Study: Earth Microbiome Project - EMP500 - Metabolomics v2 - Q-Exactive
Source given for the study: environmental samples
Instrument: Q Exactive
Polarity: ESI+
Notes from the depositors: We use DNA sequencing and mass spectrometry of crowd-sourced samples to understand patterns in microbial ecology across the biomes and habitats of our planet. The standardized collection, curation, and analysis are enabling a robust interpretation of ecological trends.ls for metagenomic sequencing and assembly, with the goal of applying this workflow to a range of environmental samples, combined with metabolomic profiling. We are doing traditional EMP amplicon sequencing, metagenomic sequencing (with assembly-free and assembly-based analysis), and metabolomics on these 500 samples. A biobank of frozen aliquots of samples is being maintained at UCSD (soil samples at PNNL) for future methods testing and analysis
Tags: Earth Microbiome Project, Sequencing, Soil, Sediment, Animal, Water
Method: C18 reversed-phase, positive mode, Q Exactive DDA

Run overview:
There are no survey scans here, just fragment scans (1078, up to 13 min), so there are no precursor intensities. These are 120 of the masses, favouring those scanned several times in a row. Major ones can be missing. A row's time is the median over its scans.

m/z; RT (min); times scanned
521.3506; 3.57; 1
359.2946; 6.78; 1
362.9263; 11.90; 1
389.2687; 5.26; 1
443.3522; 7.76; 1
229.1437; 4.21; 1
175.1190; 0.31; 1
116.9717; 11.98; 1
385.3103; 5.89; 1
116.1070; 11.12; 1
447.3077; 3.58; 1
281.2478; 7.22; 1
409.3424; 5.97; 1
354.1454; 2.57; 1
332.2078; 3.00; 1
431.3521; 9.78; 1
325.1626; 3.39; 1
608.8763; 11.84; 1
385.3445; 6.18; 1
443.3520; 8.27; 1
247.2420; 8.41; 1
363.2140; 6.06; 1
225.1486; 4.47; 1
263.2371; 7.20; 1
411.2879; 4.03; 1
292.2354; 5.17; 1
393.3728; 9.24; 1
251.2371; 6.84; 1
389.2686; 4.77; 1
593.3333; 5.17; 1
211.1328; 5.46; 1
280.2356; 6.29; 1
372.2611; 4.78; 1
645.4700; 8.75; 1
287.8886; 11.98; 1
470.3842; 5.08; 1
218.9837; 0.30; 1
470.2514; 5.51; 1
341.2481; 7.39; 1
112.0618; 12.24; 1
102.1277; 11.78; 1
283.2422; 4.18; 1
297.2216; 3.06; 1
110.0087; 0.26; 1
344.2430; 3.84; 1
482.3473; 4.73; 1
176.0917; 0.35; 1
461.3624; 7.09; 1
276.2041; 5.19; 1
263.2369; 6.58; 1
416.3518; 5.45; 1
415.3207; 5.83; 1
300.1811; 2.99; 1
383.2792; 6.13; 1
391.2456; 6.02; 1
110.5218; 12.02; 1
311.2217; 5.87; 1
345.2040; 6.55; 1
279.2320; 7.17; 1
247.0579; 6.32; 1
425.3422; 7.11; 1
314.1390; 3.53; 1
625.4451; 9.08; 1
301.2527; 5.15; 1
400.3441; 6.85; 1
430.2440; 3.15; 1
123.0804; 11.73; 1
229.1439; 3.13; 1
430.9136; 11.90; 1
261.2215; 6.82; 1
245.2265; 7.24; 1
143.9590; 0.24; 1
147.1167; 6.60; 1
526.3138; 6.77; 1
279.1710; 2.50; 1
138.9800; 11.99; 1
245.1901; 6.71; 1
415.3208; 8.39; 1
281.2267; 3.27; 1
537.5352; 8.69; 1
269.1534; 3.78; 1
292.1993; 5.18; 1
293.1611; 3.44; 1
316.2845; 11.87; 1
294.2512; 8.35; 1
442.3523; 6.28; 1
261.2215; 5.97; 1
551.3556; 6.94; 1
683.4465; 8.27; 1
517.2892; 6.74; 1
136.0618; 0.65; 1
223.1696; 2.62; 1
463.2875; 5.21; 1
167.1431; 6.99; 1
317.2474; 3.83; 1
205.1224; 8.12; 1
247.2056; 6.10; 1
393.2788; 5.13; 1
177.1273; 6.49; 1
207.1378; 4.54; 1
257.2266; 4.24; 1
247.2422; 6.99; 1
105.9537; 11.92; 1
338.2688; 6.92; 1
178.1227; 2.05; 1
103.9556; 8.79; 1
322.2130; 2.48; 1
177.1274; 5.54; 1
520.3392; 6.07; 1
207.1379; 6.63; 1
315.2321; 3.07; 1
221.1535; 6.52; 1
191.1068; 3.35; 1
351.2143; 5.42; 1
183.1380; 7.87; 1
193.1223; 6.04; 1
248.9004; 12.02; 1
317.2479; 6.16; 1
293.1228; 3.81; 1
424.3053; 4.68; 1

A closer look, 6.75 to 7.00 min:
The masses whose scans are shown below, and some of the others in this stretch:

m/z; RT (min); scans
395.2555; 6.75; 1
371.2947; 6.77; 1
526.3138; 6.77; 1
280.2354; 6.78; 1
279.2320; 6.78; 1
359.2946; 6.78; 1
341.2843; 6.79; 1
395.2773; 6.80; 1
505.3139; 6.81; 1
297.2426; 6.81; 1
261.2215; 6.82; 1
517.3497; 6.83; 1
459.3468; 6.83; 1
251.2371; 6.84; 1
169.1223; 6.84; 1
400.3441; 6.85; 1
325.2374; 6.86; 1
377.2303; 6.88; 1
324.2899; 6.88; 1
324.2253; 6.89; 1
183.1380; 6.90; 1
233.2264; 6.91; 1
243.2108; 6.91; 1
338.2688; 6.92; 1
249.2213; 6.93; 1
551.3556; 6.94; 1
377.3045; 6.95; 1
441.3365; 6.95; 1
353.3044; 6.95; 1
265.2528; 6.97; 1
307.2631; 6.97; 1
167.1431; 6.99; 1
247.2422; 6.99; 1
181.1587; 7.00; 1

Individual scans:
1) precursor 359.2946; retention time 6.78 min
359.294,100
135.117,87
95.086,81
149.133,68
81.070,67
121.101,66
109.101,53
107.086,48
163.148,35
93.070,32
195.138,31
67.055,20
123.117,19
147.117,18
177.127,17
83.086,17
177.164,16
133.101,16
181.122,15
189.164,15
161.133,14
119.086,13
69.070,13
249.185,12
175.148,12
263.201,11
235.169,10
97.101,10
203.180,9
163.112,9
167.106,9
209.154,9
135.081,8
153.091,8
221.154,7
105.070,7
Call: Neutral formula C24H40O3 ([M+H-H2O]+); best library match Lithocholic acid, SMILES CC(CCC(=O)O)C1CCC2C3CCC4CC(O)CCC4(C)C3CCC12C.
Peak assignments: m/z 67.055 C5H7+; m/z 69.070 C5H9+; m/z 81.070 C6H9+; m/z 83.086 C6H11+; m/z 93.070 C7H9+; m/z 95.086 C7H11+; m/z 97.101 C7H13+; m/z 105.070 C8H9+; m/z 107.086 C8H11+; m/z 109.101 C8H13+; m/z 119.086 C9H11+; m/z 123.117 C9H15+; m/z 135.081 C9H11O+; m/z 147.117 C11H15+; m/z 149.133 C11H17+; m/z 153.091 C9H13O2+; m/z 161.133 C12H17+ (loss of C12H22O2); m/z 163.112 C11H15O+ (loss of C13H24O); m/z 163.148 C12H19+ (loss of C12H20O2); m/z 167.106 C10H15O2+ (loss of C14H24); m/z 175.148 C13H19+ (loss of C11H20O2); m/z 177.127 C12H17O+ (loss of C12H22O); m/z 177.164 C13H21+ (loss of C11H18O2); m/z 181.122 C11H17O2+ (loss of C13H22); m/z 189.164 C14H21+ (loss of C10H18O2); m/z 195.138 C12H19O2+ (loss of C12H20); m/z 203.180 C15H23+ (loss of C9H16O2); m/z 209.154 C13H21O2+ (loss of C11H18); m/z 221.154 C14H21O2+ (loss of C10H18); m/z 235.169 C15H23O2+ (loss of C9H16); m/z 249.185 C16H25O2+ (loss of C8H14); m/z 263.201 C17H27O2+ (loss of C7H12); m/z 359.294 C24H39O2+ precursor

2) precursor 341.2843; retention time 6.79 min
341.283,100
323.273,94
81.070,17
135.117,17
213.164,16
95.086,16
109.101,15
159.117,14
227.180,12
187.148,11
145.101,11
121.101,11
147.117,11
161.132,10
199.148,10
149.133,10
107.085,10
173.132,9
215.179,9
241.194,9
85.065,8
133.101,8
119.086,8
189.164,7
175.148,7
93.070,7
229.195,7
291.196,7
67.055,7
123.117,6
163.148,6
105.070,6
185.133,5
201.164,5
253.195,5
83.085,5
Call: Composition C24H37O+; not identified further. (p = 1.00). Likely class: Steroids and steroid derivatives.
Peak assignments: m/z 67.055 C5H7+; m/z 81.070 C6H9+; m/z 83.085 C6H11+; m/z 85.065 C5H9O+; m/z 93.070 C7H9+; m/z 95.086 C7H11+; m/z 105.070 C8H9+; m/z 107.085 C8H11+; m/z 109.101 C8H13+; m/z 119.086 C9H11+; m/z 123.117 C9H15+; m/z 145.101 C11H13+ (loss of C13H24O); m/z 147.117 C11H15+ (loss of C13H22O); m/z 149.133 C11H17+ (loss of C13H20O); m/z 159.117 C12H15+ (loss of C12H22O); m/z 161.132 C12H17+ (loss of C12H20O); m/z 163.148 C12H19+ (loss of C12H18O); m/z 173.132 C13H17+ (loss of C11H20O); m/z 175.148 C13H19+ (loss of C11H18O); m/z 185.133 C14H17+ (loss of C10H20O); m/z 187.148 C14H19+ (loss of C10H18O); m/z 189.164 C14H21+ (loss of C10H16O); m/z 199.148 C15H19+ (loss of C9H18O); m/z 201.164 C15H21+ (loss of C9H16O); m/z 213.164 C16H21+ (loss of C8H16O); m/z 215.179 C16H23+ (loss of C8H14O); m/z 227.180 C17H23+ (loss of C7H14O); m/z 229.195 C17H25+ (loss of C7H12O); m/z 241.194 C18H25+ (loss of C6H12O); m/z 253.195 C19H25+ (loss of C5H12O); m/z 323.273 C24H35+ (loss of H2O); m/z 341.283 C24H37O+ precursor
Candidates, with the chance of each: CC(CCC=O)C1CCC2C3CCC4CC(O)CCC4(C)C3=CCC12C as [M+H-H2O]+ (4%); CC(=O)CCCC1CCC2C3CC=C4CC(O)CCC4(C)C3CCC12C as [M+H-H2O]+ (3%); Lithocholic acid, CC(CCC(=O)O)C1CCC2C3CCC4CC(O)CCC4(C)C3CCC12C as [M+H-2H2O]+ (3%); not listed (90%)

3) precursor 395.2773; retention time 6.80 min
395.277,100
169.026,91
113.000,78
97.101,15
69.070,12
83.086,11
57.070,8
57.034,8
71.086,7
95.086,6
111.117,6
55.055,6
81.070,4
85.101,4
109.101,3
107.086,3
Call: Best ion formula, uncertain: C21H40NaO5+. This ion alone may not settle the call. (p = 0.64).
Peak assignments: m/z 55.055 C4H7+; m/z 57.034 C3H5O+; m/z 57.070 C4H9+; m/z 69.070 C5H9+; m/z 71.086 C5H11+; m/z 81.070 C6H9+; m/z 83.086 C6H11+; m/z 85.101 C6H13+; m/z 95.086 C7H11+; m/z 97.101 C7H13+; m/z 111.117 C8H15+; m/z 395.277 C21H40NaO5+ precursor

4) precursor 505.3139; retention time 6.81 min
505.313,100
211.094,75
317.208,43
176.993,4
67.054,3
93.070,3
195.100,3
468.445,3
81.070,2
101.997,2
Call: C27H46NaO7+; most likely C27H46O7 as [M+Na]+. No structure assigned. (p = 0.73).
Peak assignments: m/z 211.094 C9H16NaO4+; m/z 317.208 C18H30NaO3+ (loss of C9H16O4); m/z 505.313 C27H46NaO7+ precursor

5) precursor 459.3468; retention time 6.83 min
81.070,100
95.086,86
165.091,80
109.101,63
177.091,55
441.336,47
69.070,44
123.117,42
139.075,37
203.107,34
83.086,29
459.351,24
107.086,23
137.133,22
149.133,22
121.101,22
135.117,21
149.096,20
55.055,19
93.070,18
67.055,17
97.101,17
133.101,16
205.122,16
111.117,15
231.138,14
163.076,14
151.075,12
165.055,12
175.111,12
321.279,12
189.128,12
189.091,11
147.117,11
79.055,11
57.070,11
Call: Composition C29H47O4+; not identified further. (p = 0.99). Likely class: Prenol lipids.
Peak assignments: m/z 55.055 C4H7+; m/z 57.070 C4H9+; m/z 67.055 C5H7+; m/z 69.070 C5H9+; m/z 79.055 C6H7+; m/z 81.070 C6H9+; m/z 83.086 C6H11+; m/z 93.070 C7H9+; m/z 95.086 C7H11+; m/z 97.101 C7H13+; m/z 107.086 C8H11+; m/z 109.101 C8H13+; m/z 111.117 C8H15+; m/z 123.117 C9H15+; m/z 137.133 C10H17+; m/z 139.075 C8H11O2+; m/z 147.117 C11H15+; m/z 149.096 C10H13O+; m/z 149.133 C11H17+; m/z 151.075 C9H11O2+; m/z 163.076 C10H11O2+; m/z 165.055 C9H9O3+; m/z 165.091 C10H13O2+; m/z 175.111 C12H15O+; m/z 177.091 C11H13O2+; m/z 189.091 C12H13O2+; m/z 189.128 C13H17O+; m/z 203.107 C13H15O2+; m/z 205.122 C13H17O2+; m/z 231.138 C15H19O2+; m/z 321.279 C21H37O2+ (loss of C8H10O2); m/z 441.336 C29H45O3+ (loss of H2O); m/z 459.351 C29H47O4+ precursor

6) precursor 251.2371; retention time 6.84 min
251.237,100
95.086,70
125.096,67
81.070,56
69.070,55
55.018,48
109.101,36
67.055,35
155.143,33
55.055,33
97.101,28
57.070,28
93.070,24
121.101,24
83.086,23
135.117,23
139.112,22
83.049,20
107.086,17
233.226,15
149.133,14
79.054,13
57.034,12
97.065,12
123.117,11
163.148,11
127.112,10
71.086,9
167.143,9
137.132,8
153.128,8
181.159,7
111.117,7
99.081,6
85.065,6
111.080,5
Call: Composition C17H31O+; not identified further. (p = 1.00).
Peak assignments: m/z 55.018 C3H3O+ (loss of C14H28); m/z 55.055 C4H7+ (loss of C13H24O); m/z 57.034 C3H5O+ (loss of C14H26); m/z 57.070 C4H9+ (loss of C13H22O); m/z 67.055 C5H7+ (loss of C12H24O); m/z 69.070 C5H9+ (loss of C12H22O); m/z 71.086 C5H11+ (loss of C12H20O); m/z 79.054 C6H7+ (loss of C11H24O); m/z 81.070 C6H9+ (loss of C11H22O); m/z 83.049 C5H7O+ (loss of C12H24); m/z 83.086 C6H11+ (loss of C11H20O); m/z 85.065 C5H9O+ (loss of C12H22); m/z 93.070 C7H9+ (loss of C10H22O); m/z 95.086 C7H11+ (loss of C10H20O); m/z 97.065 C6H9O+ (loss of C11H22); m/z 97.101 C7H13+ (loss of C10H18O); m/z 99.081 C6H11O+ (loss of C11H20); m/z 107.086 C8H11+ (loss of C9H20O); m/z 109.101 C8H13+ (loss of C9H18O); m/z 111.080 C7H11O+ (loss of C10H20); m/z 111.117 C8H15+ (loss of C9H16O); m/z 123.117 C9H15+ (loss of C8H16O); m/z 125.096 C8H13O+ (loss of C9H18); m/z 127.112 C8H15O+ (loss of C9H16); m/z 137.132 C10H17+ (loss of C7H14O); m/z 139.112 C9H15O+ (loss of C8H16); m/z 149.133 C11H17+ (loss of C6H14O); m/z 153.128 C10H17O+ (loss of C7H14); m/z 155.143 C10H19O+ (loss of C7H12); m/z 163.148 C12H19+ (loss of C5H12O); m/z 167.143 C11H19O+ (loss of C6H12); m/z 181.159 C12H21O+ (loss of C5H10); m/z 233.226 C17H29+ (loss of H2O); m/z 251.237 C17H31O+ precursor

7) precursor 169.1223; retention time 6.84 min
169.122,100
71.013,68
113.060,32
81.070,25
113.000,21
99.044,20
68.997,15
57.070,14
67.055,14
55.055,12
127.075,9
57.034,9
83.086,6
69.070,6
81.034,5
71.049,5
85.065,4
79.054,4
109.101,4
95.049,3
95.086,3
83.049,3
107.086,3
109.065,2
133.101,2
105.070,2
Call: Composition C10H17O2+; not identified further. (p = 1.00).
Peak assignments: m/z 55.055 C4H7+ (loss of C6H10O2); m/z 57.034 C3H5O+ (loss of C7H12O); m/z 57.070 C4H9+ (loss of C6H8O2); m/z 67.055 C5H7+ (loss of C5H10O2); m/z 68.997 C3HO2+ (loss of C7H16); m/z 69.070 C5H9+ (loss of C5H8O2); m/z 71.013 C3H3O2+ (loss of C7H14); m/z 71.049 C4H7O+ (loss of C6H10O); m/z 79.054 C6H7+ (loss of C4H10O2); m/z 81.034 C5H5O+ (loss of C5H12O); m/z 81.070 C6H9+ (loss of C4H8O2); m/z 83.049 C5H7O+ (loss of C5H10O); m/z 83.086 C6H11+ (loss of C4H6O2); m/z 85.065 C5H9O+ (loss of C5H8O); m/z 95.049 C6H7O+ (loss of C4H10O); m/z 95.086 C7H11+ (loss of C3H6O2); m/z 99.044 C5H7O2+ (loss of C5H10); m/z 107.086 C8H11+ (loss of C2H6O2); m/z 109.101 C8H13+ (loss of C2H4O2); m/z 113.060 C6H9O2+ (loss of C4H8); m/z 127.075 C7H11O2+ (loss of C3H6); m/z 169.122 C10H17O2+ precursor

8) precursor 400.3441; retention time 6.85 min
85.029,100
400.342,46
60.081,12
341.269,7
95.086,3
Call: Composition C23H46NO4+; not identified further. (p = 1.00). Likely class: Fatty Acyls.
Peak assignments: m/z 60.081 C3H10N+; m/z 85.029 C4H5O2+; m/z 341.269 C20H37O4+ (loss of C3H9N); m/z 400.342 C23H46NO4+ precursor

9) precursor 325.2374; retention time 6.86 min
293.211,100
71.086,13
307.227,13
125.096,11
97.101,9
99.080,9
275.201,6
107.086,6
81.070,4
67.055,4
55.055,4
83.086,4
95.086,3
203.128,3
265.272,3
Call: Tentatively the lipid FA 18:3;O2 methyl ester (C19H32O4, [M+H]+). (p = 0.66).
Peak assignments: m/z 71.086 C5H11+; m/z 81.070 C6H9+; m/z 97.101 C7H13+; m/z 99.080 C6H11O+; m/z 107.086 C8H11+; m/z 125.096 C8H13O+; m/z 275.201 C18H27O2+; m/z 293.211 C18H29O3+ (loss of CH4O); m/z 307.227 C19H31O3+ (loss of H2O)

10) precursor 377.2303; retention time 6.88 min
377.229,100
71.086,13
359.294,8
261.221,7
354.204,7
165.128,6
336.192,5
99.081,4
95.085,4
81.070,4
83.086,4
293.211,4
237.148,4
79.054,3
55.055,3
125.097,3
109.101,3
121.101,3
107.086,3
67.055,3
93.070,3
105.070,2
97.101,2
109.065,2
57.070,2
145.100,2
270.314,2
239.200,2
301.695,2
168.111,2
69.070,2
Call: Best ion formula, uncertain: C20H34NaO5+. This ion alone may not settle the call. (p = 0.81).
Peak assignments: m/z 55.055 C4H7+; m/z 57.070 C4H9+; m/z 67.055 C5H7+; m/z 69.070 C5H9+; m/z 71.086 C5H11+; m/z 79.054 C6H7+; m/z 81.070 C6H9+; m/z 83.086 C6H11+; m/z 93.070 C7H9+; m/z 95.085 C7H11+; m/z 97.101 C7H13+; m/z 99.081 C6H11O+; m/z 105.070 C8H9+; m/z 107.086 C8H11+; m/z 109.065 C7H9O+; m/z 109.101 C8H13+; m/z 125.097 C8H13O+; m/z 145.100 C11H13+; m/z 165.128 C11H17O+; m/z 237.148 C14H21O3+ (loss of C6H13NaO2); m/z 239.200 C15H27O2+ (loss of C5H7NaO3); m/z 261.221 C18H29O+ (loss of C2H5NaO4); m/z 293.211 C18H29O3+ (loss of C2H5NaO2); m/z 377.229 C20H34NaO5+ precursor

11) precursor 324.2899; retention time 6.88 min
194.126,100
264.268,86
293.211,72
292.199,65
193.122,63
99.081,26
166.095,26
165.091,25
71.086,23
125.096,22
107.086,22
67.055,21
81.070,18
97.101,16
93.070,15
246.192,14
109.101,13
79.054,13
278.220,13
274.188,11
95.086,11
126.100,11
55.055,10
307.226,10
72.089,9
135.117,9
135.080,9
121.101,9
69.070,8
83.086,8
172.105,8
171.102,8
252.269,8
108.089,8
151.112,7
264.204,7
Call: Best ion formula, uncertain: C20H38NO2+. Much of the strong signal is not assigned to this ion.

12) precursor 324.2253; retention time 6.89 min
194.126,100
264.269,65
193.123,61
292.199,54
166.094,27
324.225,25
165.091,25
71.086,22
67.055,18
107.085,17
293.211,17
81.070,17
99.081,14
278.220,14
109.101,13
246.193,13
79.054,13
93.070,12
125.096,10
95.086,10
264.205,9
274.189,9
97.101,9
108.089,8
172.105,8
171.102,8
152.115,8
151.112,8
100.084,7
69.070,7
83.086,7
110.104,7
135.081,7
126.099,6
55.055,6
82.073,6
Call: Neutral losses: CH4O to 292.199, CH2O2 to 278.220. Low-mass fragments fit 171.102 C9H15O3+, 125.096 C8H13O+, 109.101 C8H13+, 107.085 C8H11+, 99.081 C6H11O+, 97.101 C7H13+, 95.086 C7H11+, 93.070 C7H9+, 83.086 C6H11+, 81.070 C6H9+, 79.054 C6H7+, 71.086 C5H11+, 69.070 C5H9+, 67.055 C5H7+. No confident formula. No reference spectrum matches.

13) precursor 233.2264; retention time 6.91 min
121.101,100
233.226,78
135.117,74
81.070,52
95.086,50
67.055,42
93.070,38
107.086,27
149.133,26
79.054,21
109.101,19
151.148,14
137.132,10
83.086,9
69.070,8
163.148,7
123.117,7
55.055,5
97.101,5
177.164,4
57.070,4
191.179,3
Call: Composition C17H29+; not identified further. (p = 1.00).
Peak assignments: m/z 55.055 C4H7+ (loss of C13H22); m/z 67.055 C5H7+ (loss of C12H22); m/z 69.070 C5H9+ (loss of C12H20); m/z 79.054 C6H7+ (loss of C11H22); m/z 81.070 C6H9+ (loss of C11H20); m/z 83.086 C6H11+ (loss of C11H18); m/z 93.070 C7H9+ (loss of C10H20); m/z 95.086 C7H11+ (loss of C10H18); m/z 97.101 C7H13+ (loss of C10H16); m/z 107.086 C8H11+ (loss of C9H18); m/z 109.101 C8H13+ (loss of C9H16); m/z 123.117 C9H15+ (loss of C8H14); m/z 137.132 C10H17+ (loss of C7H12); m/z 149.133 C11H17+ (loss of C6H12); m/z 151.148 C11H19+ (loss of C6H10); m/z 163.148 C12H19+ (loss of C5H10); m/z 177.164 C13H21+ (loss of C4H8); m/z 233.226 C17H29+ precursor

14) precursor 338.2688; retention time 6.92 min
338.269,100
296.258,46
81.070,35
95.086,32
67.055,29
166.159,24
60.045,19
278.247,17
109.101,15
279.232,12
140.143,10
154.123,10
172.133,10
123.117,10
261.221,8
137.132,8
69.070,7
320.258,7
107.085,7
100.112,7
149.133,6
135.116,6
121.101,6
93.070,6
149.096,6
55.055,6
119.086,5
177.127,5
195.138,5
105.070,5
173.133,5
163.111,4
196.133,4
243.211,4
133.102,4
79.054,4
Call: Composition C20H36NO3+; not identified further. (p = 1.00).
Peak assignments: m/z 55.055 C4H7+; m/z 60.045 C2H6NO+; m/z 67.055 C5H7+; m/z 69.070 C5H9+; m/z 79.054 C6H7+; m/z 81.070 C6H9+; m/z 93.070 C7H9+; m/z 95.086 C7H11+; m/z 100.112 C6H14N+; m/z 105.070 C8H9+; m/z 107.085 C8H11+; m/z 109.101 C8H13+; m/z 119.086 C9H11+; m/z 123.117 C9H15+; m/z 137.132 C10H17+; m/z 140.143 C9H18N+ (loss of C11H18O3); m/z 149.096 C10H13O+ (loss of C10H23NO2); m/z 149.133 C11H17+ (loss of C9H19NO3); m/z 154.123 C9H16NO+ (loss of C11H20O2); m/z 163.111 C11H15O+ (loss of C9H21NO2); m/z 166.159 C11H20N+ (loss of C9H16O3); m/z 172.133 C9H18NO2+ (loss of C11H18O); m/z 173.133 C13H17+; m/z 177.127 C12H17O+ (loss of C8H19NO2); m/z 195.138 C12H19O2+ (loss of C8H17NO); m/z 196.133 C11H18NO2+ (loss of C9H18O); m/z 243.211 C18H27+; m/z 261.221 C18H29O+ (loss of C2H7NO2); m/z 278.247 C18H32NO+ (loss of C2H4O2); m/z 279.232 C18H31O2+ (loss of C2H5NO); m/z 296.258 C18H34NO2+ (loss of C2H2O); m/z 320.258 C20H34NO2+ (loss of H2O); m/z 338.269 C20H36NO3+ precursor

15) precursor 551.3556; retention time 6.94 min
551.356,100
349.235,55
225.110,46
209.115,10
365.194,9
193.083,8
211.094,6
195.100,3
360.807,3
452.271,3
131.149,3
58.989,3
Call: Best ion formula, uncertain: C29H52NaO8+. A better scan would help confirm this. (p = 0.77).
Peak assignments: m/z 193.083 C9H14NaO3+; m/z 195.100 C9H16NaO3+; m/z 209.115 C10H18NaO3+; m/z 211.094 C9H16NaO4+; m/z 225.110 C10H18NaO4+; m/z 349.235 C19H34NaO4+; m/z 365.194 C18H30NaO6+ (loss of C11H22O2); m/z 551.356 C29H52NaO8+ precursor

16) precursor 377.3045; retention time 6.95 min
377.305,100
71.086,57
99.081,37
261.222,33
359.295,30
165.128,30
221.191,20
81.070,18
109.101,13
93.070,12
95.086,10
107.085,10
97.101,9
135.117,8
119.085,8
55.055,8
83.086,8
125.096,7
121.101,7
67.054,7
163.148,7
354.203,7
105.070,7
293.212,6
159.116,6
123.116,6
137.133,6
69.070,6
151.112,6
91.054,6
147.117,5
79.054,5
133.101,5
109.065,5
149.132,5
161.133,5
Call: Composition C24H41O3+; not identified further. (p = 0.96).
Peak assignments: m/z 55.055 C4H7+; m/z 67.054 C5H7+; m/z 69.070 C5H9+; m/z 71.086 C5H11+; m/z 79.054 C6H7+; m/z 81.070 C6H9+; m/z 83.086 C6H11+; m/z 91.054 C7H7+; m/z 93.070 C7H9+; m/z 95.086 C7H11+; m/z 97.101 C7H13+; m/z 99.081 C6H11O+; m/z 105.070 C8H9+; m/z 107.085 C8H11+; m/z 109.065 C7H9O+; m/z 109.101 C8H13+; m/z 119.085 C9H11+; m/z 123.116 C9H15+; m/z 125.096 C8H13O+; m/z 137.133 C10H17+; m/z 147.117 C11H15+; m/z 149.132 C11H17+; m/z 151.112 C10H15O+; m/z 159.116 C12H15+; m/z 161.133 C12H17+; m/z 163.148 C12H19+; m/z 165.128 C11H17O+; m/z 221.191 C15H25O+ (loss of C9H16O2); m/z 261.222 C18H29O+ (loss of C6H12O2); m/z 293.212 C18H29O3+ (loss of C6H12); m/z 359.295 C24H39O2+ (loss of H2O); m/z 377.305 C24H41O3+ precursor

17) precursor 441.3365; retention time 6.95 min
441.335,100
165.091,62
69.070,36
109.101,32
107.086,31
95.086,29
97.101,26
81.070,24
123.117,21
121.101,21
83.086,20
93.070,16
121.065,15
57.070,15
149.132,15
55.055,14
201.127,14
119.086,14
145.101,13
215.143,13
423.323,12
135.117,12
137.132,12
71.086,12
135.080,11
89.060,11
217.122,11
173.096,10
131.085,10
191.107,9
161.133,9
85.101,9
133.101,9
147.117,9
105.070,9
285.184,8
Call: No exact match. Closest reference: Ergosterol peroxide, CC(C)C(C)C=CC(C)C1CCC2C1(C)CCC1C23C=CC2(CC(O)CCC12C)OO3 ([M+H]+ 429.3363), shifted by +12.0000 (+C). 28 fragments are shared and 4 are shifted. That gives C29H44O3 ([M+H]+). Treat the relationship as a lead only.
Peak assignments: m/z 55.055 C4H7+; m/z 57.070 C4H9+; m/z 69.070 C5H9+; m/z 81.070 C6H9+; m/z 83.086 C6H11+; m/z 93.070 C7H9+; m/z 95.086 C7H11+; m/z 97.101 C7H13+; m/z 105.070 C8H9+; m/z 107.086 C8H11+; m/z 109.101 C8H13+; m/z 119.086 C9H11+; m/z 121.065 C8H9O+; m/z 123.117 C9H15+; m/z 131.085 C10H11+; m/z 135.080 C9H11O+; m/z 137.132 C10H17+; m/z 145.101 C11H13+; m/z 147.117 C11H15+; m/z 149.132 C11H17+; m/z 161.133 C12H17+; m/z 173.096 C12H13O+; m/z 191.107 C12H15O2+; m/z 201.127 C14H17O+; m/z 215.143 C15H19O+; m/z 441.335 C29H45O3+ precursor

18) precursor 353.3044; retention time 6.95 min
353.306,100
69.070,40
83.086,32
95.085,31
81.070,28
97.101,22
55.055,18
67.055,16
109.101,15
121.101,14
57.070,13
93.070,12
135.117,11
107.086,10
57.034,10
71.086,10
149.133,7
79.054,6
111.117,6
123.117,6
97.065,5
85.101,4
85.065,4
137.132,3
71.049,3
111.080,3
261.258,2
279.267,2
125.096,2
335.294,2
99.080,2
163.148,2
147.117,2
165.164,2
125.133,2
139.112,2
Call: Likely the lipid MG 19:1 (C22H42O4, [M+H-H2O]+). (p = 0.86).
Peak assignments: m/z 55.055 C4H7+; m/z 57.034 C3H5O+; m/z 57.070 C4H9+; m/z 67.055 C5H7+; m/z 69.070 C5H9+; m/z 71.049 C4H7O+; m/z 71.086 C5H11+; m/z 79.054 C6H7+; m/z 81.070 C6H9+; m/z 83.086 C6H11+; m/z 85.065 C5H9O+; m/z 85.101 C6H13+; m/z 93.070 C7H9+; m/z 95.085 C7H11+; m/z 97.065 C6H9O+; m/z 97.101 C7H13+; m/z 99.080 C6H11O+; m/z 107.086 C8H11+; m/z 109.101 C8H13+; m/z 111.080 C7H11O+; m/z 111.117 C8H15+; m/z 123.117 C9H15+; m/z 125.096 C8H13O+; m/z 125.133 C9H17+; m/z 137.132 C10H17+; m/z 139.112 C9H15O+; m/z 147.117 C11H15+; m/z 149.133 C11H17+; m/z 163.148 C12H19+ (loss of C10H22O3); m/z 165.164 C12H21+ (loss of C10H20O3); m/z 261.258 C19H33+ (loss of C3H8O3); m/z 335.294 C22H39O2+ (loss of H2O); m/z 353.306 C22H41O3+ precursor

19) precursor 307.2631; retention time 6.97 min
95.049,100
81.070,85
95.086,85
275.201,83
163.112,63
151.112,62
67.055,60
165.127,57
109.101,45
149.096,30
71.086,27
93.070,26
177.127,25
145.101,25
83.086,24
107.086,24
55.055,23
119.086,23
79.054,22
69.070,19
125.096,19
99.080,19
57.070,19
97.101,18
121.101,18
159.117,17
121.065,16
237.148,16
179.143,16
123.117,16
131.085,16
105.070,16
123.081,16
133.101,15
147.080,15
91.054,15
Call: Composition C20H35O2+; not identified further. (p = 1.00).
Peak assignments: m/z 55.055 C4H7+; m/z 57.070 C4H9+; m/z 67.055 C5H7+; m/z 69.070 C5H9+; m/z 71.086 C5H11+; m/z 79.054 C6H7+; m/z 81.070 C6H9+; m/z 83.086 C6H11+; m/z 91.054 C7H7+; m/z 93.070 C7H9+; m/z 95.049 C6H7O+; m/z 95.086 C7H11+; m/z 97.101 C7H13+; m/z 99.080 C6H11O+; m/z 105.070 C8H9+; m/z 107.086 C8H11+; m/z 109.101 C8H13+ (loss of C12H22O2); m/z 119.086 C9H11+ (loss of C11H24O2); m/z 121.065 C8H9O+ (loss of C12H26O); m/z 123.081 C8H11O+ (loss of C12H24O); m/z 123.117 C9H15+ (loss of C11H20O2); m/z 125.096 C8H13O+ (loss of C12H22O); m/z 131.085 C10H11+; m/z 145.101 C11H13+; m/z 147.080 C10H11O+; m/z 149.096 C10H13O+ (loss of C10H22O); m/z 151.112 C10H15O+ (loss of C10H20O); m/z 159.117 C12H15+; m/z 163.112 C11H15O+ (loss of C9H20O); m/z 165.127 C11H17O+ (loss of C9H18O); m/z 177.127 C12H17O+ (loss of C8H18O); m/z 179.143 C12H19O+ (loss of C8H16O)

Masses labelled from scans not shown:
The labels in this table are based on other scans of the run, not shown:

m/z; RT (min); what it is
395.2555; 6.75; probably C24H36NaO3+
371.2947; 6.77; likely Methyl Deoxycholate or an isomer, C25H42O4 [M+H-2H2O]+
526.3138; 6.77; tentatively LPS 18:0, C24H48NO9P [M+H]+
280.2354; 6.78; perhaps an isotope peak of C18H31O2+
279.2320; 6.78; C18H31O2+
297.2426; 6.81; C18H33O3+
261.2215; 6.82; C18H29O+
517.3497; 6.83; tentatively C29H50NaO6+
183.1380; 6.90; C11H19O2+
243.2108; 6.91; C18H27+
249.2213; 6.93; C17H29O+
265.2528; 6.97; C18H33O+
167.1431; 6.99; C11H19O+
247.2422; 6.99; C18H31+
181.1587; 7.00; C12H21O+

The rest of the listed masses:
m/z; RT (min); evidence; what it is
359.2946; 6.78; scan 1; putatively Lithocholic acid, C24H40O3 [M+H-H2O]+
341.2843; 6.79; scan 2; C24H37O+
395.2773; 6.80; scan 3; tentatively C21H40NaO5+
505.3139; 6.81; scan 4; probably C27H46O7 [M+Na]+
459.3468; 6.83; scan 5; C29H47O4+
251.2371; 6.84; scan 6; C17H31O+
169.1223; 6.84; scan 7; C10H17O2+
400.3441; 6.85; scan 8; C23H46NO4+
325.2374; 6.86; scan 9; tentatively FA 18:3;O2 methyl ester, C19H32O4 [M+H]+
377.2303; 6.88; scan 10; tentatively C20H34NaO5+
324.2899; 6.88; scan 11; tentatively C20H38NO2+ (the spectrum may be mixed)
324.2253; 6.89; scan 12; unlabelled
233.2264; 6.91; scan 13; C17H29+
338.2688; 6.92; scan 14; C20H36NO3+
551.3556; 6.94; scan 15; tentatively C29H52NaO8+
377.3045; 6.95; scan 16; C24H41O3+
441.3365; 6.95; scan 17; probably C29H44O3 [M+H]+
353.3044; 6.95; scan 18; likely MG 19:1, C22H42O4 [M+H-H2O]+
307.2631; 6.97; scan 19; C20H35O2+